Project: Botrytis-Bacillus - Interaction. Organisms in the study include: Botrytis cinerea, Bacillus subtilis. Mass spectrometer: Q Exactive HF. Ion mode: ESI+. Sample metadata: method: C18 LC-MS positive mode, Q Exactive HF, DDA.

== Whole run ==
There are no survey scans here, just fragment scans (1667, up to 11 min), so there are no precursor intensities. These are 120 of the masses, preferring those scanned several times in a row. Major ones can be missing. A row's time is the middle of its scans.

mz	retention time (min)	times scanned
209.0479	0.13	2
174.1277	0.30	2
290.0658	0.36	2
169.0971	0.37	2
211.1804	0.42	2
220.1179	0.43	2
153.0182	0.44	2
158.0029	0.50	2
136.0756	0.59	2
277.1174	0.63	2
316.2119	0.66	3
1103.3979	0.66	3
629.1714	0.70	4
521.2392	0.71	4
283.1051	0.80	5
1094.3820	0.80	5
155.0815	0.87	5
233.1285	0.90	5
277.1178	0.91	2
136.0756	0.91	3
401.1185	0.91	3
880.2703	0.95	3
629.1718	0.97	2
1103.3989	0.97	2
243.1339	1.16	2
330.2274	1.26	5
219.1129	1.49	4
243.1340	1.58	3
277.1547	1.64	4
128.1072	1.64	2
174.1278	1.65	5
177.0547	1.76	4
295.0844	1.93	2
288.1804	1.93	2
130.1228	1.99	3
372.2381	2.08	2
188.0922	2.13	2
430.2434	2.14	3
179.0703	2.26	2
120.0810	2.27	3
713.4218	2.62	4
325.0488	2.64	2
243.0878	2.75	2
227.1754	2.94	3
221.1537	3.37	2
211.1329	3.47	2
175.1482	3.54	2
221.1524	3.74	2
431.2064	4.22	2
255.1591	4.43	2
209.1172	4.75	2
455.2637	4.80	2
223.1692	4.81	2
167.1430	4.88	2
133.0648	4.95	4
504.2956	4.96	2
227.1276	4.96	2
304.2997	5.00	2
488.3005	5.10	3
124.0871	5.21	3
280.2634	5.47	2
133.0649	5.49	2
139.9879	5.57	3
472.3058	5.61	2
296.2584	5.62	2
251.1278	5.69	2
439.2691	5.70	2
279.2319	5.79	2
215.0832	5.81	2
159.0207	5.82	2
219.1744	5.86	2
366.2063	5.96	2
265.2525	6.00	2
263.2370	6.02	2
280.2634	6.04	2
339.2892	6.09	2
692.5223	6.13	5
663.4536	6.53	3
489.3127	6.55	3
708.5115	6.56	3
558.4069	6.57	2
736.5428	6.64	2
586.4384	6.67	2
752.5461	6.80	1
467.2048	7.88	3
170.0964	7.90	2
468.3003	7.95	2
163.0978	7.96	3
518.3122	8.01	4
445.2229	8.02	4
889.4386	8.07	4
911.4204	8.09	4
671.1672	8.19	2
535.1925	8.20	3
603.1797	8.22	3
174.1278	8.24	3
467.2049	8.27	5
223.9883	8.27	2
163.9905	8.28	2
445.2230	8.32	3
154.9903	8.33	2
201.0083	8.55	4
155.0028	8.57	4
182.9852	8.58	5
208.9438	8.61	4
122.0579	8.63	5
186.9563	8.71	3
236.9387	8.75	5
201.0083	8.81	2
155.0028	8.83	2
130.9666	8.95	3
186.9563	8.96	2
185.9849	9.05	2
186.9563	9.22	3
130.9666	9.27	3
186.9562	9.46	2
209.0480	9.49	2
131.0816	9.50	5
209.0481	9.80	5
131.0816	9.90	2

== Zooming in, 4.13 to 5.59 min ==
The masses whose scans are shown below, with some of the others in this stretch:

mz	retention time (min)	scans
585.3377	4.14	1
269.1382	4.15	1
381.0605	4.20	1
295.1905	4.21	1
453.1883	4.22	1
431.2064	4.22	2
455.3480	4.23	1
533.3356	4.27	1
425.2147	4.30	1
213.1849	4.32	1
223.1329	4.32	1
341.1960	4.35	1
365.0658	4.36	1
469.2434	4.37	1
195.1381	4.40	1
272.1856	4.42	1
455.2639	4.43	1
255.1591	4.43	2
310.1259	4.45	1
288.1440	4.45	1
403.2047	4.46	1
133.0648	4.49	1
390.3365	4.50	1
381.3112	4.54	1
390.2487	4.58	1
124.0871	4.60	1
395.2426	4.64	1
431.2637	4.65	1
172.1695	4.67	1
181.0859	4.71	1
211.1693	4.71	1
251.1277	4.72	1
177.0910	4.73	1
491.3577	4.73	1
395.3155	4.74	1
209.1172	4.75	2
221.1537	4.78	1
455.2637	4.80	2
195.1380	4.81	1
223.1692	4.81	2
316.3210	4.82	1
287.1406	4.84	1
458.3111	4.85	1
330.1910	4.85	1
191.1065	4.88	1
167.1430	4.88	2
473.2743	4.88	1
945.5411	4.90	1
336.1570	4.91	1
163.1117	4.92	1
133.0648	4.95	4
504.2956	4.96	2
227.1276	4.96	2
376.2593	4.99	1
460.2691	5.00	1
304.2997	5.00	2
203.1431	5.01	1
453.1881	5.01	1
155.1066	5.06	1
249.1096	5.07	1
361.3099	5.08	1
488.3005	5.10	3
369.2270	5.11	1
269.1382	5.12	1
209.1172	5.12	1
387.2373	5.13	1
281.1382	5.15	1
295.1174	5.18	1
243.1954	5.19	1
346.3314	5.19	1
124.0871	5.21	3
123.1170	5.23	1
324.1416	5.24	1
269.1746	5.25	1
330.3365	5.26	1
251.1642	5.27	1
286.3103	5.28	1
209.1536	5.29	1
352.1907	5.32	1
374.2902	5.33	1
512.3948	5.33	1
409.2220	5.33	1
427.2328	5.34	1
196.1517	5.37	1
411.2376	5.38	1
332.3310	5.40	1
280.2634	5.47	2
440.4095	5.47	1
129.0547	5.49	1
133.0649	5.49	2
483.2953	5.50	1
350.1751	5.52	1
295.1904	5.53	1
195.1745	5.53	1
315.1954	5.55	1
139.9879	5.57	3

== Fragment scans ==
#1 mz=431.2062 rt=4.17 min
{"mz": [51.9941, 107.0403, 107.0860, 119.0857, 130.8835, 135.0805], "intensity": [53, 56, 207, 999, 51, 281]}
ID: The ion is C24H31O7+. (p = 0.98).
Peak formulas, by exact mass:
  107.0860 = C8H11+
  119.0857 = C9H11+
  135.0805 = C9H11O+

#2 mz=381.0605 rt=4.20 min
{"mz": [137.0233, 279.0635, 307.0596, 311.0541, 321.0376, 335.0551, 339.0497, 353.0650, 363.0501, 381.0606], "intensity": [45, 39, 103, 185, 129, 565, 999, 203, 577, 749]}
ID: Likely formula C20H12O8 ([M+H]+, ion C20H13O8+). (p = 0.84).
Peak formulas, by exact mass:
  137.0233 = C7H5O3+
  335.0551 = C19H11O6+ (loss of CH2O2)
  339.0497 = C18H11O7+ (loss of C2H2O)
  363.0501 = C20H11O7+ (loss of H2O)
  381.0606 = C20H13O8+ (precursor)

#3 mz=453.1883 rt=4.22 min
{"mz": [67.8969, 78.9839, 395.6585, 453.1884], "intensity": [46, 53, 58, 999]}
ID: The ion is C24H30NaO7+. Another ion of the same compound would help confirm this.

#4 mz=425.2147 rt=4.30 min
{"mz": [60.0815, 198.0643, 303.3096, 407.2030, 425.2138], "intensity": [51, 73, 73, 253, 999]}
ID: Tentative composition C20H34NaO8+.

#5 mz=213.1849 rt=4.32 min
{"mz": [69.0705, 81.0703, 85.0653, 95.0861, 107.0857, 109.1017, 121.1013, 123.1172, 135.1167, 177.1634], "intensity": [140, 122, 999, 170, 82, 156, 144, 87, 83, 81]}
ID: The ion is C13H25O2+. (p = 1.00).
Peak formulas, by exact mass:
  69.0705 = C5H9+ (loss of C8H16O2)
  81.0703 = C6H9+ (loss of C7H16O2)
  85.0653 = C5H9O+ (loss of C8H16O)
  95.0861 = C7H11+ (loss of C6H14O2)
  107.0857 = C8H11+
  109.1017 = C8H13+ (loss of C5H12O2)
  123.1172 = C9H15+ (loss of C4H10O2)
  135.1167 = C10H15+
  177.1634 = C13H21+ (loss of 2 H2O)

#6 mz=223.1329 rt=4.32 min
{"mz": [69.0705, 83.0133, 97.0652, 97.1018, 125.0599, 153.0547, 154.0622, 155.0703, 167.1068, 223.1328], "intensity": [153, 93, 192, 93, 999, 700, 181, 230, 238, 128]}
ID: The ion is C13H19O3+. (p = 1.00). Class: Pyrans.
Peak formulas, by exact mass:
  69.0705 = C5H9+ (loss of C8H10O3)
  83.0133 = C4H3O2+ (loss of C9H16O)
  97.0652 = C6H9O+ (loss of C7H10O2)
  97.1018 = C7H13+ (loss of C6H6O3)
  125.0599 = C7H9O2+ (loss of C6H10O)
  153.0547 = C8H9O3+ (loss of C5H10)
  154.0622 = C8H10O3+•
  155.0703 = C8H11O3+ (loss of C5H8)
  167.1068 = C10H15O2+ (loss of C3H4O)
  223.1328 = C13H19O3+ (precursor)

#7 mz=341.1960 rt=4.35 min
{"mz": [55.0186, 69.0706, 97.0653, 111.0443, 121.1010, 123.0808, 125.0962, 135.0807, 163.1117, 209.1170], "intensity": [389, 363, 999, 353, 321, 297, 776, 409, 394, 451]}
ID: Tentative composition C18H29O6+. (p = 0.87).
Peak formulas, by exact mass:
  55.0186 = C3H3O+
  69.0706 = C5H9+
  97.0653 = C6H9O+
  111.0443 = C6H7O2+
  121.1010 = C9H13+
  123.0808 = C8H11O+
  125.0962 = C8H13O+
  135.0807 = C9H11O+
  163.1117 = C11H15O+ (loss of C7H14O5)
  209.1170 = C12H17O3+ (loss of C6H12O3)

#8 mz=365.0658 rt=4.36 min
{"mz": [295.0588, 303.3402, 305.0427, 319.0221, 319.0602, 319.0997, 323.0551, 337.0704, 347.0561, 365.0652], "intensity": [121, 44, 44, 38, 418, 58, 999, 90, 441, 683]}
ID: The ion is C20H13O7+. (p = 1.00).
Chance of each structure for C20H12O7 [M+H]+:
  8-acetyl-1,6,10,11-tetrahydroxytetracene-5,12-dione, CC(=O)c1cc(O)c2c(O)c3c(c(O)c2c1)C(=O)c1cccc(O)c1C3=O: 6%
  O=C1C=C2OC3CC(=O)c4c(O)cc(O)cc4C3=C2c2cc(O)cc(O)c21: 4%
  none of these: 90%
Peak formulas, by exact mass:
  319.0602 = C19H11O5+ (loss of CH2O2)
  323.0551 = C18H11O6+ (loss of C2H2O)
  337.0704 = C19H13O6+ (loss of CO)
  347.0561 = C20H11O6+ (loss of H2O)
  365.0652 = C20H13O7+ (precursor)

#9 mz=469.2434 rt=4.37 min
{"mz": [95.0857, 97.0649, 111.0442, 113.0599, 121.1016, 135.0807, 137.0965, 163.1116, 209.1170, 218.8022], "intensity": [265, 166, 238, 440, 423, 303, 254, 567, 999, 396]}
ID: Tentative composition C24H37O9+. (p = 0.69).
Peak formulas, by exact mass:
  95.0857 = C7H11+
  97.0649 = C6H9O+
  111.0442 = C6H7O2+
  113.0599 = C6H9O2+
  121.1016 = C9H13+
  135.0807 = C9H11O+
  137.0965 = C9H13O+
  163.1116 = C11H15O+
  209.1170 = C12H17O3+

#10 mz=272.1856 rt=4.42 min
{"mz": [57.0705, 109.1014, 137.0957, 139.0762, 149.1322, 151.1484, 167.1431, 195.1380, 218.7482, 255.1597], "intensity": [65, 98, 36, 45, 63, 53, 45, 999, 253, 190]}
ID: Likely formula C14H22O4 ([M+NH4]+, ion C14H26NO4+). (p = 0.94).
Chance of each structure for C14H22O4 [M+NH4]+:
  CCC1(C(C)C)OC(=O)C(=C(C)OC(C)=O)C1C: 16%
  CC(C)(C)CC(C)(C)C1=CC(=O)OC1CC(=O)O: 6%
  CCC1(CC)OC(=O)C(=C(C)OC(C)=O)C1(C)C: 5%
  none of these: 73%
Peak formulas, by exact mass:
  57.0705 = C4H9+
  109.1014 = C8H13+ (loss of C6H13NO4)
  139.0762 = C8H11O2+ (loss of C6H15NO2)
  149.1322 = C11H17+ (loss of C3H9NO4)
  151.1484 = C11H19+ (loss of C3H7NO4)
  167.1431 = C11H19O+ (loss of C3H7NO3)
  195.1380 = C12H19O2+ (loss of C2H7NO2)
  255.1597 = C14H23O4+ (loss of NH3)

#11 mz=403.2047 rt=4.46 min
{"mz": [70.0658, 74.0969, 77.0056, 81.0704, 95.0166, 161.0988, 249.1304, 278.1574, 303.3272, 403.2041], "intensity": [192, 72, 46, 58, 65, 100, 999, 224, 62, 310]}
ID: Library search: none. Formula: undetermined. Small ions: 81.0704 C6H9+, 74.0969 C4H12N+.

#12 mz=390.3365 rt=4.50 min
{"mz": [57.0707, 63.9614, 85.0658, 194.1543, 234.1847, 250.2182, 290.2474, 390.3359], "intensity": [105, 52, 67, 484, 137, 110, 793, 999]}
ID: Likely formula C25H43NO2 ([M+H]+, ion C25H44NO2+).

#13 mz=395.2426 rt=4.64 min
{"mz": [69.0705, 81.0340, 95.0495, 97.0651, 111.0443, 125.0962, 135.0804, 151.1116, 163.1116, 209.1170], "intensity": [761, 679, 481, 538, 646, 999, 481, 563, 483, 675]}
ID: The ion is C22H35O6+. (p = 0.99).
Peak formulas, by exact mass:
  69.0705 = C5H9+
  81.0340 = C5H5O+
  95.0495 = C6H7O+
  97.0651 = C6H9O+
  111.0443 = C6H7O2+
  125.0962 = C8H13O+
  135.0804 = C9H11O+
  151.1116 = C10H15O+
  163.1116 = C11H15O+
  209.1170 = C12H17O3+ (loss of C10H18O3)

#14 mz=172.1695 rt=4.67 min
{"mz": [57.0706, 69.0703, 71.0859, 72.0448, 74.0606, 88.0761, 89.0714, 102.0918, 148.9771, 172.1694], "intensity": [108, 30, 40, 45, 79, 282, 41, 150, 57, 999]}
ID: Likely formula C10H21NO ([M+H]+, ion C10H22NO+). (p = 0.98).
Chance of each structure for C10H21NO [M+H]+:
  Decanamide, CCCCCCCCCC(N)=O: 49%
  none of these: 51%
Peak formulas, by exact mass:
  57.0706 = C4H9+ (loss of C6H13NO)
  69.0703 = C5H9+ (loss of C5H13NO)
  71.0859 = C5H11+ (loss of C5H11NO)
  72.0448 = C3H6NO+ (loss of C7H16)
  74.0606 = C3H8NO+ (loss of C7H14)
  88.0761 = C4H10NO+ (loss of C6H12)
  102.0918 = C5H12NO+ (loss of C5H10)
  172.1694 = C10H22NO+ (precursor)

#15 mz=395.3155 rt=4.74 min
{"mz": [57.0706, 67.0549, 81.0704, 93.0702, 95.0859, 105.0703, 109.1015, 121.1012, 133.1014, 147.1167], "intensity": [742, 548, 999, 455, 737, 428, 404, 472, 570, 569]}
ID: The ion is C24H43O4+. (p = 0.98).
Peak formulas, by exact mass:
  57.0706 = C4H9+
  67.0549 = C5H7+
  81.0704 = C6H9+
  93.0702 = C7H9+
  95.0859 = C7H11+
  105.0703 = C8H9+
  109.1015 = C8H13+
  121.1012 = C9H13+
  133.1014 = C10H13+
  147.1167 = C11H15+

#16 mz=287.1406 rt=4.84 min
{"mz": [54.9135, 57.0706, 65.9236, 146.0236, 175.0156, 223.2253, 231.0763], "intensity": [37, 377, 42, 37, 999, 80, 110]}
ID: Likely formula C14H23O4P ([M+H]+, ion C14H24O4P+). (p = 0.94).
Chance of each structure for C14H23O4P [M+H]+:
  (2,4-ditert-butylphenyl) dihydrogen phosphate, CC(C)(C)c1ccc(OP(=O)(O)O)c(C(C)(C)C)c1: 33%
  (3,5-ditert-butylphenyl) dihydrogen phosphate, CC(C)(C)c1cc(OP(=O)(O)O)cc(C(C)(C)C)c1: 5%
  none of these: 62%
Peak formulas, by exact mass:
  57.0706 = C4H9+
  175.0156 = C6H8O4P+ (loss of C8H16)

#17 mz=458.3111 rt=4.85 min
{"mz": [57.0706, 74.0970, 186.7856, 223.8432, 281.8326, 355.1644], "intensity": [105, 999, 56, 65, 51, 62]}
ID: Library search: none. Tentative formulas, best first: C24H44NO7+ 0.19. Small ions: 74.0970 C4H12N+.

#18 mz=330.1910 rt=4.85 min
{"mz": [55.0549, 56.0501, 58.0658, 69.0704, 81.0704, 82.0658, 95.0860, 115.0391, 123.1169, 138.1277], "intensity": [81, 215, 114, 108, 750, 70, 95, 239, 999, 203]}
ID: Likely formula C16H27NO6 ([M+H]+, ion C16H28NO6+). (p = 0.96). Class: Fatty Acyls.
Peak formulas, by exact mass:
  55.0549 = C4H7+
  56.0501 = C3H6N+
  58.0658 = C3H8N+
  69.0704 = C5H9+
  81.0704 = C6H9+
  82.0658 = C5H8N+
  95.0860 = C7H11+
  115.0391 = C5H7O3+
  123.1169 = C9H15+
  138.1277 = C9H16N+ (loss of C7H12O6)

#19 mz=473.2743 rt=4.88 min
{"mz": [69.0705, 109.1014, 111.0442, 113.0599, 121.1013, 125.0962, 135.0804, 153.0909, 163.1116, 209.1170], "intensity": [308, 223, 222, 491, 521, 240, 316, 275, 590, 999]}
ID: The ion is C24H41O9+. (p = 0.92).
Peak formulas, by exact mass:
  69.0705 = C5H9+
  109.1014 = C8H13+
  111.0442 = C6H7O2+
  113.0599 = C6H9O2+
  121.1013 = C9H13+
  125.0962 = C8H13O+
  135.0804 = C9H11O+
  153.0909 = C9H13O2+
  163.1116 = C11H15O+
  209.1170 = C12H17O3+

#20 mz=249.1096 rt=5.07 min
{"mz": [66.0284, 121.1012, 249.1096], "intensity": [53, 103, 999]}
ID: Likely formula C12H18O4 ([M+Na]+, ion C12H18NaO4+). Another ion of the same compound would help confirm this. (p = 0.90).
Peak formulas, by exact mass:
  121.1012 = C9H13+ (loss of C3H5NaO4)
  249.1096 = C12H18NaO4+ (precursor)

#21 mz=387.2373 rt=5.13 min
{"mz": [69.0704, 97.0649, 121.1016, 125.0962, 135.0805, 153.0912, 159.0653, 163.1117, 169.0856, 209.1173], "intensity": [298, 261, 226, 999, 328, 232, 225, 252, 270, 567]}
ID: Tentative composition C20H35O7+. (p = 0.50).
Chance of each structure for C20H34O7 [M+H]+:
  Scleroketide A, CCCCCC=CC(=O)OC1C(C)OC(C)(C(O)C(C)C(=O)O)C(O)C1C: 17%
  oleandolide, CC1CC2(CO2)C(=O)C(C)C(O)C(C)C(C)OC(=O)C(C)C(O)C(C)C1O: 8%
  none of these: 75%
Peak formulas, by exact mass:
  69.0704 = C5H9+
  97.0649 = C6H9O+
  121.1016 = C9H13+
  125.0962 = C8H13O+
  135.0805 = C9H11O+
  153.0912 = C9H13O2+
  159.0653 = C7H11O4+
  163.1117 = C11H15O+
  169.0856 = C9H13O3+
  209.1173 = C12H17O3+ (loss of C8H18O4)

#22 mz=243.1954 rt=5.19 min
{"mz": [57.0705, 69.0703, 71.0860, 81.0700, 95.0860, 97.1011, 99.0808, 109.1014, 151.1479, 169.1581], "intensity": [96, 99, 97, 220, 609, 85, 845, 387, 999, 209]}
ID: The ion is C14H27O3+. (p = 0.99).
Peak formulas, by exact mass:
  57.0705 = C4H9+ (loss of C10H18O3)
  69.0703 = C5H9+ (loss of C9H18O3)
  71.0860 = C5H11+ (loss of C9H16O3)
  81.0700 = C6H9+ (loss of C8H18O3)
  95.0860 = C7H11+ (loss of C7H16O3)
  97.1011 = C7H13+ (loss of C7H14O3)
  99.0808 = C6H11O+ (loss of C8H16O2)
  109.1014 = C8H13+ (loss of C6H14O3)
  151.1479 = C11H19+ (loss of C3H8O3)
  169.1581 = C11H21O+ (loss of C3H6O2)

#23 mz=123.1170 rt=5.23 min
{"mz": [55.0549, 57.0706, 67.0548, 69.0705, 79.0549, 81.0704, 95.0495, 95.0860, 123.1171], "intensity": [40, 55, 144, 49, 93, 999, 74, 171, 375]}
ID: The ion is C9H15+. (p = 1.00).
Peak formulas, by exact mass:
  57.0706 = C4H9+ (loss of C5H6)
  67.0548 = C5H7+ (loss of C4H8)
  69.0705 = C5H9+ (loss of C4H6)
  79.0549 = C6H7+ (loss of C3H8)
  81.0704 = C6H9+ (loss of C3H6)
  95.0860 = C7H11+ (loss of C2H4)
  123.1171 = C9H15+ (precursor)

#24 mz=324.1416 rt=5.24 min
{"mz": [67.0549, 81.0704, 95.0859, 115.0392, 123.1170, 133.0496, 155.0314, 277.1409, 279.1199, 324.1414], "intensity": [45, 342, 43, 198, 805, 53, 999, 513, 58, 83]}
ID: Likely formula C14H23NO6 ([M+Na]+, ion C14H23NNaO6+). (p = 0.96). Class: Fatty Acyls.
Peak formulas, by exact mass:
  67.0549 = C5H7+
  81.0704 = C6H9+
  95.0859 = C7H11+
  115.0392 = C5H7O3+
  123.1170 = C9H15+
  133.0496 = C5H9O4+ (loss of C9H14NNaO2)
  155.0314 = C5H8NaO4+ (loss of C9H15NO2)
  324.1414 = C14H23NNaO6+ (precursor)

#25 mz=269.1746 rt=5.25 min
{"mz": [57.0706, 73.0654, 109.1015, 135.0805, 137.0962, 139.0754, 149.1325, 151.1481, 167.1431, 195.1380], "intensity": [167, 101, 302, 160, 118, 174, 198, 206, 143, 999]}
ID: Likely formula C15H24O4 ([M+H]+, ion C15H25O4+). (p = 0.91).
Peak formulas, by exact mass:
  57.0706 = C4H9+
  73.0654 = C4H9O+ (loss of C11H16O3)
  109.1015 = C8H13+ (loss of C7H12O4)
  135.0805 = C9H11O+ (loss of C6H14O3)
  137.0962 = C9H13O+ (loss of C6H12O3)
  139.0754 = C8H11O2+ (loss of C7H14O2)
  149.1325 = C11H17+ (loss of C4H8O4)
  151.1481 = C11H19+ (loss of C4H6O4)
  167.1431 = C11H19O+ (loss of C4H6O3)
  195.1380 = C12H19O2+ (loss of C3H6O2)

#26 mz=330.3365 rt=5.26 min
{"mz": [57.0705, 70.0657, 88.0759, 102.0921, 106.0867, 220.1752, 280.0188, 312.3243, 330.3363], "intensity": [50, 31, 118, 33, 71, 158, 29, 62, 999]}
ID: The ion is C20H44NO2+. (p = 1.00).
Peak formulas, by exact mass:
  57.0705 = C4H9+
  330.3363 = C20H44NO2+ (precursor)

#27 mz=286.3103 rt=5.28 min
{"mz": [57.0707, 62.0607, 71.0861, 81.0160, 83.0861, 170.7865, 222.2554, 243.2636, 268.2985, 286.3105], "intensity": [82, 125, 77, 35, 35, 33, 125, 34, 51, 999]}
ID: Likely formula C18H39NO ([M+H]+, ion C18H40NO+). (p = 0.86).
Peak formulas, by exact mass:
  57.0707 = C4H9+
  62.0607 = C2H8NO+
  71.0861 = C5H11+
  83.0861 = C6H11+
  286.3105 = C18H40NO+ (precursor)

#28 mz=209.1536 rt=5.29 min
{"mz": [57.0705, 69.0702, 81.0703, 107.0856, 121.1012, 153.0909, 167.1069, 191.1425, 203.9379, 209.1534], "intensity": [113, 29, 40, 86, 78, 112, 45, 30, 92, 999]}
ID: Likely formula C13H20O2 ([M+H]+, ion C13H21O2+). (p = 0.94).
Peak formulas, by exact mass:
  57.0705 = C4H9+ (loss of C9H12O2)
  69.0702 = C5H9+ (loss of C8H12O2)
  81.0703 = C6H9+ (loss of C7H12O2)
  107.0856 = C8H11+ (loss of C5H10O2)
  121.1012 = C9H13+ (loss of C4H8O2)
  153.0909 = C9H13O2+ (loss of C4H8)
  167.1069 = C10H15O2+ (loss of C3H6)
  191.1425 = C13H19O+ (loss of H2O)
  209.1534 = C13H21O2+ (precursor)

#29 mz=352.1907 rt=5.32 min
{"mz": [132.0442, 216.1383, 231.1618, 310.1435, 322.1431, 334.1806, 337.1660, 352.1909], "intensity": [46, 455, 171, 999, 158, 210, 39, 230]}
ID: The ion is C22H26NO3+. (p = 1.00).
Peak formulas, by exact mass:
  132.0442 = C8H6NO+
  216.1383 = C14H18NO+ (loss of C8H8O2)
  231.1618 = C15H21NO+•
  310.1435 = C19H20NO3+ (loss of C3H6)
  334.1806 = C22H24NO2+ (loss of H2O)
  352.1909 = C22H26NO3+ (precursor)

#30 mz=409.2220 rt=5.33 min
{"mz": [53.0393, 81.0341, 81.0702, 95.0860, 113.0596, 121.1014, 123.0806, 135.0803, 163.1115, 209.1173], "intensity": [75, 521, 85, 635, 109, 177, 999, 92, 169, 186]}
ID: The ion is C22H33O7+. (p = 1.00).
Chance of each structure:
  Botcinin A, CCCCC(O)C=CC(=O)OC1C(C)OC2(C)C(OC(C)=O)C(C)C(=O)OC2C1C as [M+H-H2O]+: 7%
  CCCC=CC=CC(=O)OC1C(C)OC2(C)C(OC(C)=O)C(C)C(=O)OC2C1C as [M+H]+ (in silico): 3%
  none of these: 90%
Peak formulas, by exact mass:
  53.0393 = C4H5+
  81.0341 = C5H5O+
  81.0702 = C6H9+
  95.0860 = C7H11+
  113.0596 = C6H9O2+
  121.1014 = C9H13+
  123.0806 = C8H11O+
  135.0803 = C9H11O+
  163.1115 = C11H15O+
  209.1173 = C12H17O3+

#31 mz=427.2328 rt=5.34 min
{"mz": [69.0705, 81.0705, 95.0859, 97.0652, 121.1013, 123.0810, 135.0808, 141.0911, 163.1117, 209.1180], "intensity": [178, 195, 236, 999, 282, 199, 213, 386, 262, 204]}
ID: Likely formula C22H34O8 ([M+H]+, ion C22H35O8+). (p = 0.86).
Chance of each structure for C22H34O8 [M+H]+:
  Botcinin A, CCCCC(O)C=CC(=O)OC1C(C)OC2(C)C(OC(C)=O)C(C)C(=O)OC2C1C: 26%
  none of these: 74%
Peak formulas, by exact mass:
  69.0705 = C5H9+
  81.0705 = C6H9+
  95.0859 = C7H11+
  97.0652 = C6H9O+
  121.1013 = C9H13+
  123.0810 = C8H11O+
  135.0808 = C9H11O+
  141.0911 = C8H13O2+
  163.1117 = C11H15O+
  209.1180 = C12H17O3+

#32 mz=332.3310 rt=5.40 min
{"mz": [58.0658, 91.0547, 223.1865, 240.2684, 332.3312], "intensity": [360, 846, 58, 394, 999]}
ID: Benzyl-dimethyl-tetradecylammonium, CCCCCCCCCCCCCC[N+](C)(C)Cc1ccccc1 or a close isomer (C23H42N, [M]+). (p = 0.97).
Peak formulas, by exact mass:
  58.0658 = C3H8N+
  91.0547 = C7H7+
  240.2684 = C16H34N+ (loss of C7H8)
  332.3312 = C23H42N+ (precursor)

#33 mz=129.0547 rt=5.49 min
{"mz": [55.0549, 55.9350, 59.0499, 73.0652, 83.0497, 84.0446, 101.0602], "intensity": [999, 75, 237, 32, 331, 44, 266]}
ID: Likely formula C6H8O3 ([M+H]+, ion C6H9O3+). (p = 0.81).
Chance of each structure for C6H8O3 [M+H]+:
  Oxepane-2,7-dione, O=C1CCCCC(=O)O1: 14%
  none of these: 86%
Peak formulas, by exact mass:
  55.0549 = C4H7+ (loss of C2H2O3)
  59.0499 = C3H7O+ (loss of C3H2O2)
  83.0497 = C5H7O+ (loss of CH2O2)
  101.0602 = C5H9O2+ (loss of CO)

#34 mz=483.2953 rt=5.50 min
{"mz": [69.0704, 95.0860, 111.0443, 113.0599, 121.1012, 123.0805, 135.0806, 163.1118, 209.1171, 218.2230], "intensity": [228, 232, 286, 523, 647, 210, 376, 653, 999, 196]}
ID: The ion is C26H43O8+. (p = 0.99).
Peak formulas, by exact mass:
  69.0704 = C5H9+
  95.0860 = C7H11+
  111.0443 = C6H7O2+
  113.0599 = C6H9O2+
  121.1012 = C9H13+
  123.0805 = C8H11O+
  135.0806 = C9H11O+
  163.1118 = C11H15O+
  209.1171 = C12H17O3+

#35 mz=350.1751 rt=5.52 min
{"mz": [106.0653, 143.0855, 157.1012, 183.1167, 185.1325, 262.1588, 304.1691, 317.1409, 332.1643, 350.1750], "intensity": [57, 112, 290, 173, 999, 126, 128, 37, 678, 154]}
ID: Likely formula C22H23NO3 ([M+H]+, ion C22H24NO3+). (p = 0.96).
Peak formulas, by exact mass:
  106.0653 = C7H8N+
  143.0855 = C11H11+
  157.1012 = C12H13+ (loss of C10H11NO3)
  183.1167 = C14H15+ (loss of C8H9NO3)
  185.1325 = C14H17+ (loss of C8H7NO3)
  262.1588 = C19H20N+ (loss of C3H4O3)
  332.1643 = C22H22NO2+ (loss of H2O)
  350.1750 = C22H24NO3+ (precursor)

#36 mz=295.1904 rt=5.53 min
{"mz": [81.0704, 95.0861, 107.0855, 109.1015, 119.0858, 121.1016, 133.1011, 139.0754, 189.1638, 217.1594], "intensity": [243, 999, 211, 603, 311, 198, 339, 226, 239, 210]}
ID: Likely formula C17H26O4 ([M+H]+, ion C17H27O4+). (p = 0.88).
Peak formulas, by exact mass:
  81.0704 = C6H9+
  95.0861 = C7H11+
  107.0855 = C8H11+ (loss of C9H16O4)
  109.1015 = C8H13+ (loss of C9H14O4)
  119.0858 = C9H11+ (loss of C8H16O4)
  121.1016 = C9H13+ (loss of C8H14O4)
  133.1011 = C10H13+ (loss of C7H14O4)
  139.0754 = C8H11O2+ (loss of C9H16O2)
  189.1638 = C14H21+ (loss of C3H6O4)
  217.1594 = C15H21O+ (loss of C2H6O3)

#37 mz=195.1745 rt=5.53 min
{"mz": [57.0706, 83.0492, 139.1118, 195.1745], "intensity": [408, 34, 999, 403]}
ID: Likely formula C13H22O ([M+H]+, ion C13H23O+). (p = 0.90).
Peak formulas, by exact mass:
  57.0706 = C4H9+ (loss of C9H14O)
  139.1118 = C9H15O+ (loss of C4H8)
  195.1745 = C13H23O+ (precursor)

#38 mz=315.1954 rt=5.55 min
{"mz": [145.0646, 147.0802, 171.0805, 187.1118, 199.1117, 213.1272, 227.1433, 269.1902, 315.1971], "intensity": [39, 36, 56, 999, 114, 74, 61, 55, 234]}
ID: Level 2: 1,4a-dimethyl-9-oxo-7-propan-2-yl-3,4,10,10a-tetrahydro-2H-phenanthrene-1-carboxylic acid | C20H26O3 | [M+H]+ | CC(C)c1ccc2c(c1)C(=O)CC1C(C)(C(=O)O)CCCC21C.
Peak formulas, by exact mass:
  145.0646 = C10H9O+ (loss of C10H18O2)
  147.0802 = C10H11O+ (loss of C10H16O2)
  171.0805 = C12H11O+ (loss of C8H16O2)
  187.1118 = C13H15O+ (loss of C7H12O2)
  199.1117 = C14H15O+ (loss of C6H12O2)
  213.1272 = C15H17O+ (loss of C5H10O2)
  227.1433 = C16H19O+ (loss of C4H8O2)
  269.1902 = C19H25O+ (loss of CH2O2)
  315.1971 = C20H27O3+ (precursor)

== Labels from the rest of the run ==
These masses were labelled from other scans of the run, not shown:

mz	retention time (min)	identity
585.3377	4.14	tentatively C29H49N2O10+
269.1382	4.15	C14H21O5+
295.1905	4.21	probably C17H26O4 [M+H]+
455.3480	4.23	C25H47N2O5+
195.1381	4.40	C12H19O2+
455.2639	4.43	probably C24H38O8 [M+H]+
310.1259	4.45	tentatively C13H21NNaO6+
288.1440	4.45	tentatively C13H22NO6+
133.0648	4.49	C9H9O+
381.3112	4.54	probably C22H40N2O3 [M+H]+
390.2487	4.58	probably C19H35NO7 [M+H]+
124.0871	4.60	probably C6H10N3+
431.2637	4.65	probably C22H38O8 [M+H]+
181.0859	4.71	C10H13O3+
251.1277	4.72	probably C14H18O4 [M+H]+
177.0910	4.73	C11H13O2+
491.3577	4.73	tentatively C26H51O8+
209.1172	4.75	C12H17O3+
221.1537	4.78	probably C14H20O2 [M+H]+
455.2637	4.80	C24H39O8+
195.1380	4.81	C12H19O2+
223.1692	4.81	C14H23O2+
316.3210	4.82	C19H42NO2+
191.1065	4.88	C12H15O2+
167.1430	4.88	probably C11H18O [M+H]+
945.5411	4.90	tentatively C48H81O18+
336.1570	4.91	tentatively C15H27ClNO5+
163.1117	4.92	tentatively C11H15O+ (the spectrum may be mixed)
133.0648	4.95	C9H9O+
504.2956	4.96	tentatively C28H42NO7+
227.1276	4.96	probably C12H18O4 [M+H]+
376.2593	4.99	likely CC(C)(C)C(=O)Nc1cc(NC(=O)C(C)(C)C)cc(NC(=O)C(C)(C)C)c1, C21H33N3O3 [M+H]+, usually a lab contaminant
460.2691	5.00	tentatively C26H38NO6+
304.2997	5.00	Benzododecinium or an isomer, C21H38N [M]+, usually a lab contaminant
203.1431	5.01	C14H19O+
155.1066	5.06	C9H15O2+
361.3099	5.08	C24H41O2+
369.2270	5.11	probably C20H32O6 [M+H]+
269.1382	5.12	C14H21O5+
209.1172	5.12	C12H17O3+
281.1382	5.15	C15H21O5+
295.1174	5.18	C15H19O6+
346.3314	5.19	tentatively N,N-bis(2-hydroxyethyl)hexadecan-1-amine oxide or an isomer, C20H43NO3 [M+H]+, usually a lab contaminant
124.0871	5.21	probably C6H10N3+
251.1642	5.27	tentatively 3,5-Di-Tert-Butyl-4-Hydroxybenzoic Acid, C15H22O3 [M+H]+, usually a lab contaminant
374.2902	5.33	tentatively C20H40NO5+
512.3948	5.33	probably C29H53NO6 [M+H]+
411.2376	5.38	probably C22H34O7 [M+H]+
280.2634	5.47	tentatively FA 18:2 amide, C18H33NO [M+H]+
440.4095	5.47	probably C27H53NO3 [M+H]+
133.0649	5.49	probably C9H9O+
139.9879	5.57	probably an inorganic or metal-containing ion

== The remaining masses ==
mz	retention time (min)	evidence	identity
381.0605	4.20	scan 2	probably C20H12O8 [M+H]+
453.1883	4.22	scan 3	probably C24H30NaO7+
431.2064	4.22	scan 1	C24H31O7+
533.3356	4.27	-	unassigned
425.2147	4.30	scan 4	tentatively C20H34NaO8+
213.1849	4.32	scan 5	C13H25O2+
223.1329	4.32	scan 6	C13H19O3+
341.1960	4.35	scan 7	tentatively C18H29O6+
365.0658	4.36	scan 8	C20H13O7+
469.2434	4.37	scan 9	tentatively C24H37O9+
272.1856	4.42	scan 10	probably C14H22O4 [M+NH4]+
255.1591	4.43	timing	probably [M+H]+ of the molecule that gives 272.1856 (C14H22O4)
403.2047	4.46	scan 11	unassigned
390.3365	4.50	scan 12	probably C25H43NO2 [M+H]+
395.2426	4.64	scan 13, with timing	probably [M+H-2H2O]+ of the molecule that gives 431.2637 (C22H38O8)
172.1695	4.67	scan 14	probably C10H21NO [M+H]+
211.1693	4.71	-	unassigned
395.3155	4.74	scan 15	C24H43O4+
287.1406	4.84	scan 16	probably C14H23O4P [M+H]+
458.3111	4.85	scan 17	unassigned
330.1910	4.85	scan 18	probably C16H27NO6 [M+H]+
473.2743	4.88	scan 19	C24H41O9+
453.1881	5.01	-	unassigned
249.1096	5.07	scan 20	probably C12H18O4 [M+Na]+
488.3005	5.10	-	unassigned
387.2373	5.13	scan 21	tentatively C20H35O7+
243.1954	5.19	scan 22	C14H27O3+
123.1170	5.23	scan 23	C9H15+
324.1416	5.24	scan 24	probably C14H23NO6 [M+Na]+
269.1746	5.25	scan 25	probably C15H24O4 [M+H]+
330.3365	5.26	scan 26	C20H44NO2+
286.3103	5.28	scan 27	probably C18H39NO [M+H]+
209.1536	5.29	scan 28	probably C13H20O2 [M+H]+
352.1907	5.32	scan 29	C22H26NO3+
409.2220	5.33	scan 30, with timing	probably [M+H-H2O]+ of the molecule that gives 427.2328 (C22H34O8)
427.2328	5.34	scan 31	probably C22H34O8 [M+H]+
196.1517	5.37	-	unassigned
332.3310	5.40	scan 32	Benzyl-dimethyl-tetradecylammonium or an isomer, C23H42N [M]+, usually a lab contaminant
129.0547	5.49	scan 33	probably C6H8O3 [M+H]+
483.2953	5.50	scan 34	C26H43O8+
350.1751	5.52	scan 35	probably C22H23NO3 [M+H]+
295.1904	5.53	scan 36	probably C17H26O4 [M+H]+
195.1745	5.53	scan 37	probably C13H22O [M+H]+
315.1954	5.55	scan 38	putatively 1,4a-dimethyl-9-oxo-7-propan-2-yl-3,4,10,10a-tetrahydro-2H-phenanthrene-1-carboxylic acid, C20H26O3 [M+H]+

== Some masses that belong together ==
- At 4.42 min, 2 masses probably come from one molecule, C14H22O4: 272.1856 [M+NH4]+ and 255.1591 [M+H]+.
- At 4.65 min, 2 masses probably come from one molecule, C22H38O8: 431.2637 [M+H]+ and 395.2426 [M+H-2H2O]+.
- At 5.34 min, 2 masses probably come from one molecule, C22H34O8: 427.2328 [M+H]+ and 409.2220 [M+H-H2O]+.